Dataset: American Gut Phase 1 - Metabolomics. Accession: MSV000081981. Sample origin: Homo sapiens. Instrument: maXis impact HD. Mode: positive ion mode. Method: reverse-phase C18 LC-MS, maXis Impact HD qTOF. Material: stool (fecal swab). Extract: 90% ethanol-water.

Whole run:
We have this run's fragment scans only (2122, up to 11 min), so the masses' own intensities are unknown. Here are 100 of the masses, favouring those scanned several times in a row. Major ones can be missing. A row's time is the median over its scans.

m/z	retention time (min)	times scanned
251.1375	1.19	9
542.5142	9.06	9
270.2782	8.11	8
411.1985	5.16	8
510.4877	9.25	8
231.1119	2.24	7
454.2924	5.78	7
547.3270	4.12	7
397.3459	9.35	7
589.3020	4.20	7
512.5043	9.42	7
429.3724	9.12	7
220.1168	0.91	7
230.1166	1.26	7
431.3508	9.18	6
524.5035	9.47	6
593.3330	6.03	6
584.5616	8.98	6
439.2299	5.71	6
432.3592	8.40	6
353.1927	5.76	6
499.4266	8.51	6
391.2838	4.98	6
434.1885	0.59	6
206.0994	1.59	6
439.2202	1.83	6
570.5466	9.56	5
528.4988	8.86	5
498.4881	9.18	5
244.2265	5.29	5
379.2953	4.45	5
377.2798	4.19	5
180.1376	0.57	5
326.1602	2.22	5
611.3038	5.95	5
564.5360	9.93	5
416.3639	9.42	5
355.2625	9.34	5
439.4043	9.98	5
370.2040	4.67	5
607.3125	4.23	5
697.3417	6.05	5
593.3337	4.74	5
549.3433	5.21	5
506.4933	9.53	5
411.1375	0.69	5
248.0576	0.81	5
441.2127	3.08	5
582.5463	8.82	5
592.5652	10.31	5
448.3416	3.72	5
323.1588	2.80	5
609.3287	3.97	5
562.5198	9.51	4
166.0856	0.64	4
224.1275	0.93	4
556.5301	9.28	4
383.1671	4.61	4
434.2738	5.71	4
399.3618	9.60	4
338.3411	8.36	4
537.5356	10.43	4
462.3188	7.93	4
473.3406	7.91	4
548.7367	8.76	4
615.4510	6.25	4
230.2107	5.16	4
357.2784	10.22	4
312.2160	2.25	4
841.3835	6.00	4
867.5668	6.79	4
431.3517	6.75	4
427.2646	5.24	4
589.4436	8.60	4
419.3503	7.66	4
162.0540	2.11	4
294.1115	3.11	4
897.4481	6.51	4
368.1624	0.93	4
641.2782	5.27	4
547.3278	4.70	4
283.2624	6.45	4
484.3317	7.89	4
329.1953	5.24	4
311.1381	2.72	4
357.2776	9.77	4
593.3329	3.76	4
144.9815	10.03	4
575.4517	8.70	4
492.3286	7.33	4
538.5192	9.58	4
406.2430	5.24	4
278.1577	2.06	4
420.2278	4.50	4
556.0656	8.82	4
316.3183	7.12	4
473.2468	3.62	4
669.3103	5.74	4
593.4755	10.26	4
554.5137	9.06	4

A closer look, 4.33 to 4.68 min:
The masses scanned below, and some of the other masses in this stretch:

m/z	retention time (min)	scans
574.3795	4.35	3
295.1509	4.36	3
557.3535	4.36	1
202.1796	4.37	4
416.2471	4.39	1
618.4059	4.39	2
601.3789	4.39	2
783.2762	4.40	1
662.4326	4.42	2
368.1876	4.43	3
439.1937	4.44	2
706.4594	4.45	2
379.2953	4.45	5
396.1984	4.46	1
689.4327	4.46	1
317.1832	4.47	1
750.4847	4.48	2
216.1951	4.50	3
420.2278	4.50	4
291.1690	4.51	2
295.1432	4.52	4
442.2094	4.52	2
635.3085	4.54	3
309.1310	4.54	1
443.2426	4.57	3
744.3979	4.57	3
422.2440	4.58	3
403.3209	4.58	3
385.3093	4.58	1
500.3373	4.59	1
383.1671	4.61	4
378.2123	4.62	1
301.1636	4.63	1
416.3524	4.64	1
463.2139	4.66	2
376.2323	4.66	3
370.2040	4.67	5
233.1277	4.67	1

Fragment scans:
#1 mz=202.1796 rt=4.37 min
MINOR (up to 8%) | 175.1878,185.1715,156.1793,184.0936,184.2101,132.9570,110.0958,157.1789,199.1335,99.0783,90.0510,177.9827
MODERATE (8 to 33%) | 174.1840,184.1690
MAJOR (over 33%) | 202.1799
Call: Ion C11H24NO2+, likely [M+H]+ of C11H23NO2; structure open. This scan alone may not settle the call. Confidence 0.82.
Peak assignments:
- m/z 202.1799 precursor
- m/z 184.1690 C11H22NO+ (H2O lost)
- m/z 174.1840 C10H24NO+ (CO lost)

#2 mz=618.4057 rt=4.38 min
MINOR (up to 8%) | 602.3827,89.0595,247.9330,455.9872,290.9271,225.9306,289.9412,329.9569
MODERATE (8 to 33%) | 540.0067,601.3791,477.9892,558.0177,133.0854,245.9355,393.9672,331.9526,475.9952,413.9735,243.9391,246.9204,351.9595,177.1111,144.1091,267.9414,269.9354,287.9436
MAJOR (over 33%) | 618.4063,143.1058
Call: Ion C28H60NO13+, likely [M+NH4]+ of C28H56O13; structure open.

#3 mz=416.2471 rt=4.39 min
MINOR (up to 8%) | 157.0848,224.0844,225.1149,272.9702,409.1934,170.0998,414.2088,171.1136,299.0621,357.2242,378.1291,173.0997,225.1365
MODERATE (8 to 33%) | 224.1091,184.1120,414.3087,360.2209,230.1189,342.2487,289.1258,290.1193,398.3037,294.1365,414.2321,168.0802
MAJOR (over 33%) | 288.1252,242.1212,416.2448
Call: Ranked ion formulas (unconfirmed): C21H38NO5S+ 0.20.

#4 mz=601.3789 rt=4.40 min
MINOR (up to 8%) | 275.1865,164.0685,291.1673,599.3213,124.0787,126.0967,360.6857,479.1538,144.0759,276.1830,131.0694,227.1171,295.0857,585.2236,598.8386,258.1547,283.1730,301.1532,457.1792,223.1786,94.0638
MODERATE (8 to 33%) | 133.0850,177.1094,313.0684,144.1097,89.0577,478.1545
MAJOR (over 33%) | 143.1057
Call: Comes out with scan 2, and the two masses fit one molecule, C28H56O13, as [M+NH4]+ there and [M+H]+ here. So this ion is probably C28H57O13+.
Peak assignments:
- m/z 275.1865 C14H27O5+
- m/z 143.1057 C8H15O2+
- m/z 133.0850 C6H13O3+
- m/z 131.0694 C6H11O3+

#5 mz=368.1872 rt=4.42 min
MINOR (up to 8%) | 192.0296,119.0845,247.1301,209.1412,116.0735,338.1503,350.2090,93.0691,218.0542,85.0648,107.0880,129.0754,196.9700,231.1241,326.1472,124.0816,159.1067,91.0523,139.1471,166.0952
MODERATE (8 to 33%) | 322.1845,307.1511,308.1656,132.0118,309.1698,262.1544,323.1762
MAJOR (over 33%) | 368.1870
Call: Tentative composition C19H30NO4S+. This scan alone may not settle the call.

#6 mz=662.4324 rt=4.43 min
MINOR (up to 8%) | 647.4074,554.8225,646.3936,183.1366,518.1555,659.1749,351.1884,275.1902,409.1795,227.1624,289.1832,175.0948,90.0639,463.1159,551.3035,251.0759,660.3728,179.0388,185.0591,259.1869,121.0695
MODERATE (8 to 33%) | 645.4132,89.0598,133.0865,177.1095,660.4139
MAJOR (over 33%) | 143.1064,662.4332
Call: Tentative composition C30H64NO14+. Confidence 0.89.
Peak assignments:
- m/z 662.4332 precursor
- m/z 646.3936 C29H60NO14+ (CH4 lost)
- m/z 183.1366 C11H19O2+
- m/z 143.1064 C8H15O2+
- m/z 133.0865 C6H13O3+
- m/z 89.0598 C4H9O2+

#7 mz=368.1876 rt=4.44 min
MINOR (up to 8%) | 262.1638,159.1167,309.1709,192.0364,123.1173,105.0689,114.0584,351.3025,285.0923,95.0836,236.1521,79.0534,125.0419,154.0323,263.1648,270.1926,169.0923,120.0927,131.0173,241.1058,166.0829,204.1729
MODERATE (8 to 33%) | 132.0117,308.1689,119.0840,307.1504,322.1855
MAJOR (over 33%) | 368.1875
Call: Ion C19H30NO4S+, likely [M+H]+ of C19H29NO4S; structure open. This scan alone may not settle the call. Confidence 0.84.
Peak assignments:
- m/z 308.1689 C17H26NO2S+ (C2H4O2 lost)
- m/z 262.1638 C16H24NS+
- m/z 241.1058 C16H17S+
- m/z 204.1729 C14H22N+
- m/z 159.1167 C12H15+
- m/z 154.0323 C7H8NOS+
- m/z 132.0117 C4H6NO2S+
- m/z 125.0419 C7H9S+
- m/z 123.1173 C9H15+
- m/z 119.0840 C9H11+
- m/z 105.0689 C8H9+
- m/z 79.0534 C6H7+

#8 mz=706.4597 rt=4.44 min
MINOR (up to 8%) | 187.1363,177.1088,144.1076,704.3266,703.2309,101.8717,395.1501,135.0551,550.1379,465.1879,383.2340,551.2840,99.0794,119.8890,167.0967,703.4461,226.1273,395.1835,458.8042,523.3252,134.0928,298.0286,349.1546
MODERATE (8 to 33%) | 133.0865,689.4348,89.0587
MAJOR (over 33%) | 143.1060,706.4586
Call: Ion C32H68NO15+, likely [M+NH4]+ of C32H64O15; structure open. Confidence 0.90.
Peak assignments:
- m/z 706.4586 precursor
- m/z 689.4348 C32H65O15+ (NH3 lost)
- m/z 143.1060 C8H15O2+
- m/z 133.0865 C6H13O3+
- m/z 89.0587 C4H9O2+
Ranked candidates for C32H64O15 [M+NH4]+:
- CCCCCC(=O)OCCOCCOCCOCCOCCOCCOCCOCCOCCOCCOCCOCCOCCO (in silico), p=0.18
- none of these, p=0.82

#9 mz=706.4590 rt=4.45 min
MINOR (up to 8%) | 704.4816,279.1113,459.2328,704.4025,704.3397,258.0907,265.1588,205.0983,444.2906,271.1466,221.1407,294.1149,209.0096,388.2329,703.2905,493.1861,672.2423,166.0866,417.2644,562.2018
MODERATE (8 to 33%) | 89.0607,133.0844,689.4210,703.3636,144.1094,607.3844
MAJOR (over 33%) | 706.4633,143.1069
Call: Low-mass fragments fit 89.0607 C4H9O2+. Often a marker: 89.0607 (polyethylene glycol unit); isomers are possible.

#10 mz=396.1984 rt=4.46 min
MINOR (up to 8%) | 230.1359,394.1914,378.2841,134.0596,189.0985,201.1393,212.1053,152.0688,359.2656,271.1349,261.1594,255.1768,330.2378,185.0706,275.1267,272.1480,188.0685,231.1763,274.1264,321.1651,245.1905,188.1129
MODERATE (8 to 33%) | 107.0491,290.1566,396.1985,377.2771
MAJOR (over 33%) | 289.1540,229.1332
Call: Tentative composition C18H31NNaO7+. Another ion of the same compound would help confirm this.

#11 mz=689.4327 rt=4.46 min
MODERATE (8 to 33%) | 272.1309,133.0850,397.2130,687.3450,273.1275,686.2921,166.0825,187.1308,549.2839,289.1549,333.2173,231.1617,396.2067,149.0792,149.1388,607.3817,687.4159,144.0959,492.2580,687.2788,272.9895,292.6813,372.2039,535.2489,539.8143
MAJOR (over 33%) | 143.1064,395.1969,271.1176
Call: Comes out with scan 8, and the two masses fit one molecule, C32H64O15, as [M+NH4]+ there and [M+H]+ here. The ion is then C32H65O15+.

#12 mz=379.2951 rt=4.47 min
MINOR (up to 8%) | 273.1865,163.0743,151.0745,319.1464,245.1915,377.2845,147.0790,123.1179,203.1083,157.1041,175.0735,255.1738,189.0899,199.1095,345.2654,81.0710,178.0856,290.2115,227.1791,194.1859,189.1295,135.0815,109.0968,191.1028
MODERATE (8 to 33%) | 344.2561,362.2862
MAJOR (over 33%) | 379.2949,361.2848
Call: Ion C22H39N2O3+, likely [M+H]+ of C22H38N2O3; structure open. Confidence 0.79.
Peak assignments:
- m/z 379.2949 precursor
- m/z 361.2848 C22H37N2O2+ (H2O lost)
- m/z 344.2561 C22H34NO2+ (H2O + NH3 lost)
- m/z 163.0743 C10H11O2+
- m/z 151.0745 C9H11O2+
- m/z 147.0790 C10H11O+

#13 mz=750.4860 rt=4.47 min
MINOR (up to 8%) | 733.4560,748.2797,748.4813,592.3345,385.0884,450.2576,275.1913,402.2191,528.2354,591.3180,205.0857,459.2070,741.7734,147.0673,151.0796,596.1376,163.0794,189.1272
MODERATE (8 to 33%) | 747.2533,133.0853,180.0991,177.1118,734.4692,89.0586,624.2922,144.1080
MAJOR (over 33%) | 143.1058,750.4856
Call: Ion C34H72NO16+, likely [M+NH4]+ of C34H68O16; structure open. This scan alone may not settle the call. Confidence 0.80.
Peak assignments:
- m/z 750.4856 precursor
- m/z 733.4560 C34H69O16+ (NH3 lost)
- m/z 591.3180 C25H51O15+
- m/z 205.0857 C12H13O3+
- m/z 189.1272 C13H17O+
- m/z 177.1118 C8H17O4+
- m/z 143.1058 C8H15O2+
- m/z 133.0853 C6H13O3+
- m/z 89.0586 C4H9O2+
Ranked candidates for C34H68O16 [M+NH4]+:
- CCCCCC(=O)OCCOCCOCCOCCOCCOCCOCCOCCOCCOCCOCCOCCOCCOCCO (in silico), p=0.14
- none of these, p=0.86

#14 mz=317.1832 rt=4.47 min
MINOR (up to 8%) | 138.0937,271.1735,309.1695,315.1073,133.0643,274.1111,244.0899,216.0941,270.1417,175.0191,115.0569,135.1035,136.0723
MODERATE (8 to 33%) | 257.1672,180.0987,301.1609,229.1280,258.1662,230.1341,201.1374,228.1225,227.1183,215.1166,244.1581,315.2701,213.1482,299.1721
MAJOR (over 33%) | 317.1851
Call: Precursor loses H2O to 299.1721.

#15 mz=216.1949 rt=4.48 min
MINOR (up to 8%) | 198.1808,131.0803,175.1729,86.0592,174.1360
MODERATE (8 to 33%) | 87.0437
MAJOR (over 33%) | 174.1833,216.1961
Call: Ion C12H26NO2+, likely [M+H]+ of C12H25NO2; structure open. Confidence 0.97. Class: Carboxylic acids and derivatives.
Peak assignments:
- m/z 216.1961 precursor
- m/z 174.1833 C10H24NO+ (C2H2O lost)
- m/z 87.0437 C4H7O2+
- m/z 86.0592 C4H8NO+
Ranked candidates for C12H25NO2 [M+H]+:
- CCCCCCCCN(CCO)C(C)=O (in silico), p=0.20
- none of these, p=0.80

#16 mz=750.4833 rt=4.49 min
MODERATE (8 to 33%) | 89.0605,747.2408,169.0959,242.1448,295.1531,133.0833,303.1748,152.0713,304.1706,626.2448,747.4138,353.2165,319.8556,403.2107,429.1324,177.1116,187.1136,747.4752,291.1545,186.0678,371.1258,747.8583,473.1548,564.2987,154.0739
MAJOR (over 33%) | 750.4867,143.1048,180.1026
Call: Tentative composition C34H72NO16+. This scan alone may not settle the call.

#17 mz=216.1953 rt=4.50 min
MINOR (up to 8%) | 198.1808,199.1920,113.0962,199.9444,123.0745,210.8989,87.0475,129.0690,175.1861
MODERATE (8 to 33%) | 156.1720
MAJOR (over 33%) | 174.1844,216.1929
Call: Ranked ion formulas (unconfirmed): C12H26NO2+ 0.84. If C12H26NO2+: fragment formulas: 174.1844 C10H24NO+, 113.0962 C7H13O+. Precursor loses C2H2O to 174.1844.

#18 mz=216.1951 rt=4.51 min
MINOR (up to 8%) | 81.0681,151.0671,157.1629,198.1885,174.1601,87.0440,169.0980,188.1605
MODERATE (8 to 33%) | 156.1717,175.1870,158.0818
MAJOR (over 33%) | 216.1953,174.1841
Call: Ion C12H26NO2+, likely [M+H]+ of C12H25NO2; structure open. This scan alone may not settle the call. Confidence 0.91.
Peak assignments:
- m/z 216.1953 precursor
- m/z 174.1841 C10H24NO+ (C2H2O lost)
- m/z 87.0440 C4H7O2+
Ranked candidates for C12H25NO2 [M+H]+:
- CC(=O)NCCCCCCCCCCO (in silico), p=0.09
- CCCCCCCCN(CCO)C(C)=O (in silico), p=0.05
- none of these, p=0.86

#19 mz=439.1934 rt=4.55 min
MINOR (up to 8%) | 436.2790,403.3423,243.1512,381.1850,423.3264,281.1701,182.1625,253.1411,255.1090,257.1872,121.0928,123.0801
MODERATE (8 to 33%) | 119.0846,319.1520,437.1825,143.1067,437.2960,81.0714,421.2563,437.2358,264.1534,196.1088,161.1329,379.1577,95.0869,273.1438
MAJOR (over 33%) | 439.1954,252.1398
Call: The ion is C20H32NaO9+. This scan alone may not settle the call.

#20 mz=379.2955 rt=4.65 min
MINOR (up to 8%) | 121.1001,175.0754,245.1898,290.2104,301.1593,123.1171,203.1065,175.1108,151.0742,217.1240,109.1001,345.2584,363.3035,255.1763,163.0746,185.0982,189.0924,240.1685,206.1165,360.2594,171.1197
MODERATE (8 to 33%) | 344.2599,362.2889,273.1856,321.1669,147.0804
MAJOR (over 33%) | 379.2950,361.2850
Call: Ion C22H39N2O3+, likely [M+H]+ of C22H38N2O3; structure open. Confidence 0.77.
Peak assignments:
- m/z 379.2950 precursor
- m/z 361.2850 C22H37N2O2+ (H2O lost)
- m/z 344.2599 C22H34NO2+ (H2O + NH3 lost)
- m/z 290.2104 C18H28NO2+ (C4H11NO lost)
- m/z 245.1898 C17H25O+
- m/z 203.1065 C13H15O2+
- m/z 175.1108 C12H15O+
- m/z 175.0754 C11H11O2+
- m/z 151.0742 C9H11O2+
- m/z 147.0804 C10H11O+
- m/z 123.1171 C9H15+
- m/z 121.1001 C9H13+

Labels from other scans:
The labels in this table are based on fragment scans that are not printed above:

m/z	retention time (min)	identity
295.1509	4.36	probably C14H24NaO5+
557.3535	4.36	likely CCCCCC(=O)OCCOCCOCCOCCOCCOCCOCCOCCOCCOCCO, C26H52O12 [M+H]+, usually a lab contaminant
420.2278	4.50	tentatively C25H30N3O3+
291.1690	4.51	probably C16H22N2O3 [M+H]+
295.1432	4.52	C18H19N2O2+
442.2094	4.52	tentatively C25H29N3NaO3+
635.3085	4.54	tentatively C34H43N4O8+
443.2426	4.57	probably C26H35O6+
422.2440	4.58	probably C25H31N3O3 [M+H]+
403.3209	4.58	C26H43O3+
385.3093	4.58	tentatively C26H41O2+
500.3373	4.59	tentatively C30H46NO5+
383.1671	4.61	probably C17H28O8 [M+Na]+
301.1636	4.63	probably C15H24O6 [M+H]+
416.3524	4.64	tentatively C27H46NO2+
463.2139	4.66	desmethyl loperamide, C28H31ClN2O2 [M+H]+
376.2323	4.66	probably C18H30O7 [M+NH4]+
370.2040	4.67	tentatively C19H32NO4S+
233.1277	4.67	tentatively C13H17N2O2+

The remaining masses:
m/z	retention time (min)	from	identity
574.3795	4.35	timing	probably [M+NH4]+ of the molecule that gives 557.3535 (likely CCCCCC(=O)OCCOCCOCCOCCOCCOCCOCCOCCOCCOCCO), usually a lab contaminant
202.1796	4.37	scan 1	probably C11H23NO2 [M+H]+
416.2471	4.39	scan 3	unknown
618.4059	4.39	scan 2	probably C28H56O13 [M+NH4]+, in a PEG-type series, so probably a contaminant
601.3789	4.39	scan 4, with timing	probably [M+H]+ of the molecule that gives 618.4059 (C28H56O13), in a PEG-type series, so probably a contaminant
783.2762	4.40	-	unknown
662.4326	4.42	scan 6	tentatively C30H64NO14+, in a PEG-type series, so probably a contaminant
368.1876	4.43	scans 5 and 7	probably C19H29NO4S [M+H]+
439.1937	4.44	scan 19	probably C20H32NaO9+
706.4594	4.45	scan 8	probably C32H64O15 [M+NH4]+, in a PEG-type series, so probably a contaminant
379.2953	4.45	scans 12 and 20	probably C22H38N2O3 [M+H]+
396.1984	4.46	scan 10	tentatively C18H31NNaO7+
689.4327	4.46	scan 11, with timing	probably [M+H]+ of the molecule that gives 706.4594 (C32H64O15), in a PEG-type series, so probably a contaminant
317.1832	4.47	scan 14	unknown
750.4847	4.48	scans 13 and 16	probably C34H68O16 [M+NH4]+, in a PEG-type series, so probably a contaminant
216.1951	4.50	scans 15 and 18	probably C12H25NO2 [M+H]+
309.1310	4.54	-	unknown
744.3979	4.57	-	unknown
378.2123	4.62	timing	probably [M+NH4]+ of the molecule that gives 383.1671 (C17H28O8)

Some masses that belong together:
- At 4.36 min, 2 masses probably come from one molecule, likely CCCCCC(=O)OCCOCCOCCOCCOCCOCCOCCOCCOCCOCCO (C26H52O12), usually a lab contaminant: 557.3535 [M+H]+ and 574.3795 [M+NH4]+.
- At 4.39 min, 2 masses probably come from one molecule, C28H56O13, in a PEG-type series, so probably a contaminant: 618.4059 [M+NH4]+ and 601.3789 [M+H]+.
- At 4.45 min, 2 masses probably come from one molecule, C32H64O15, in a PEG-type series, so probably a contaminant: 706.4594 [M+NH4]+ and 689.4327 [M+H]+.
- At 4.61 min, 2 masses probably come from one molecule, C17H28O8: 383.1671 [M+Na]+ and 378.2123 [M+NH4]+.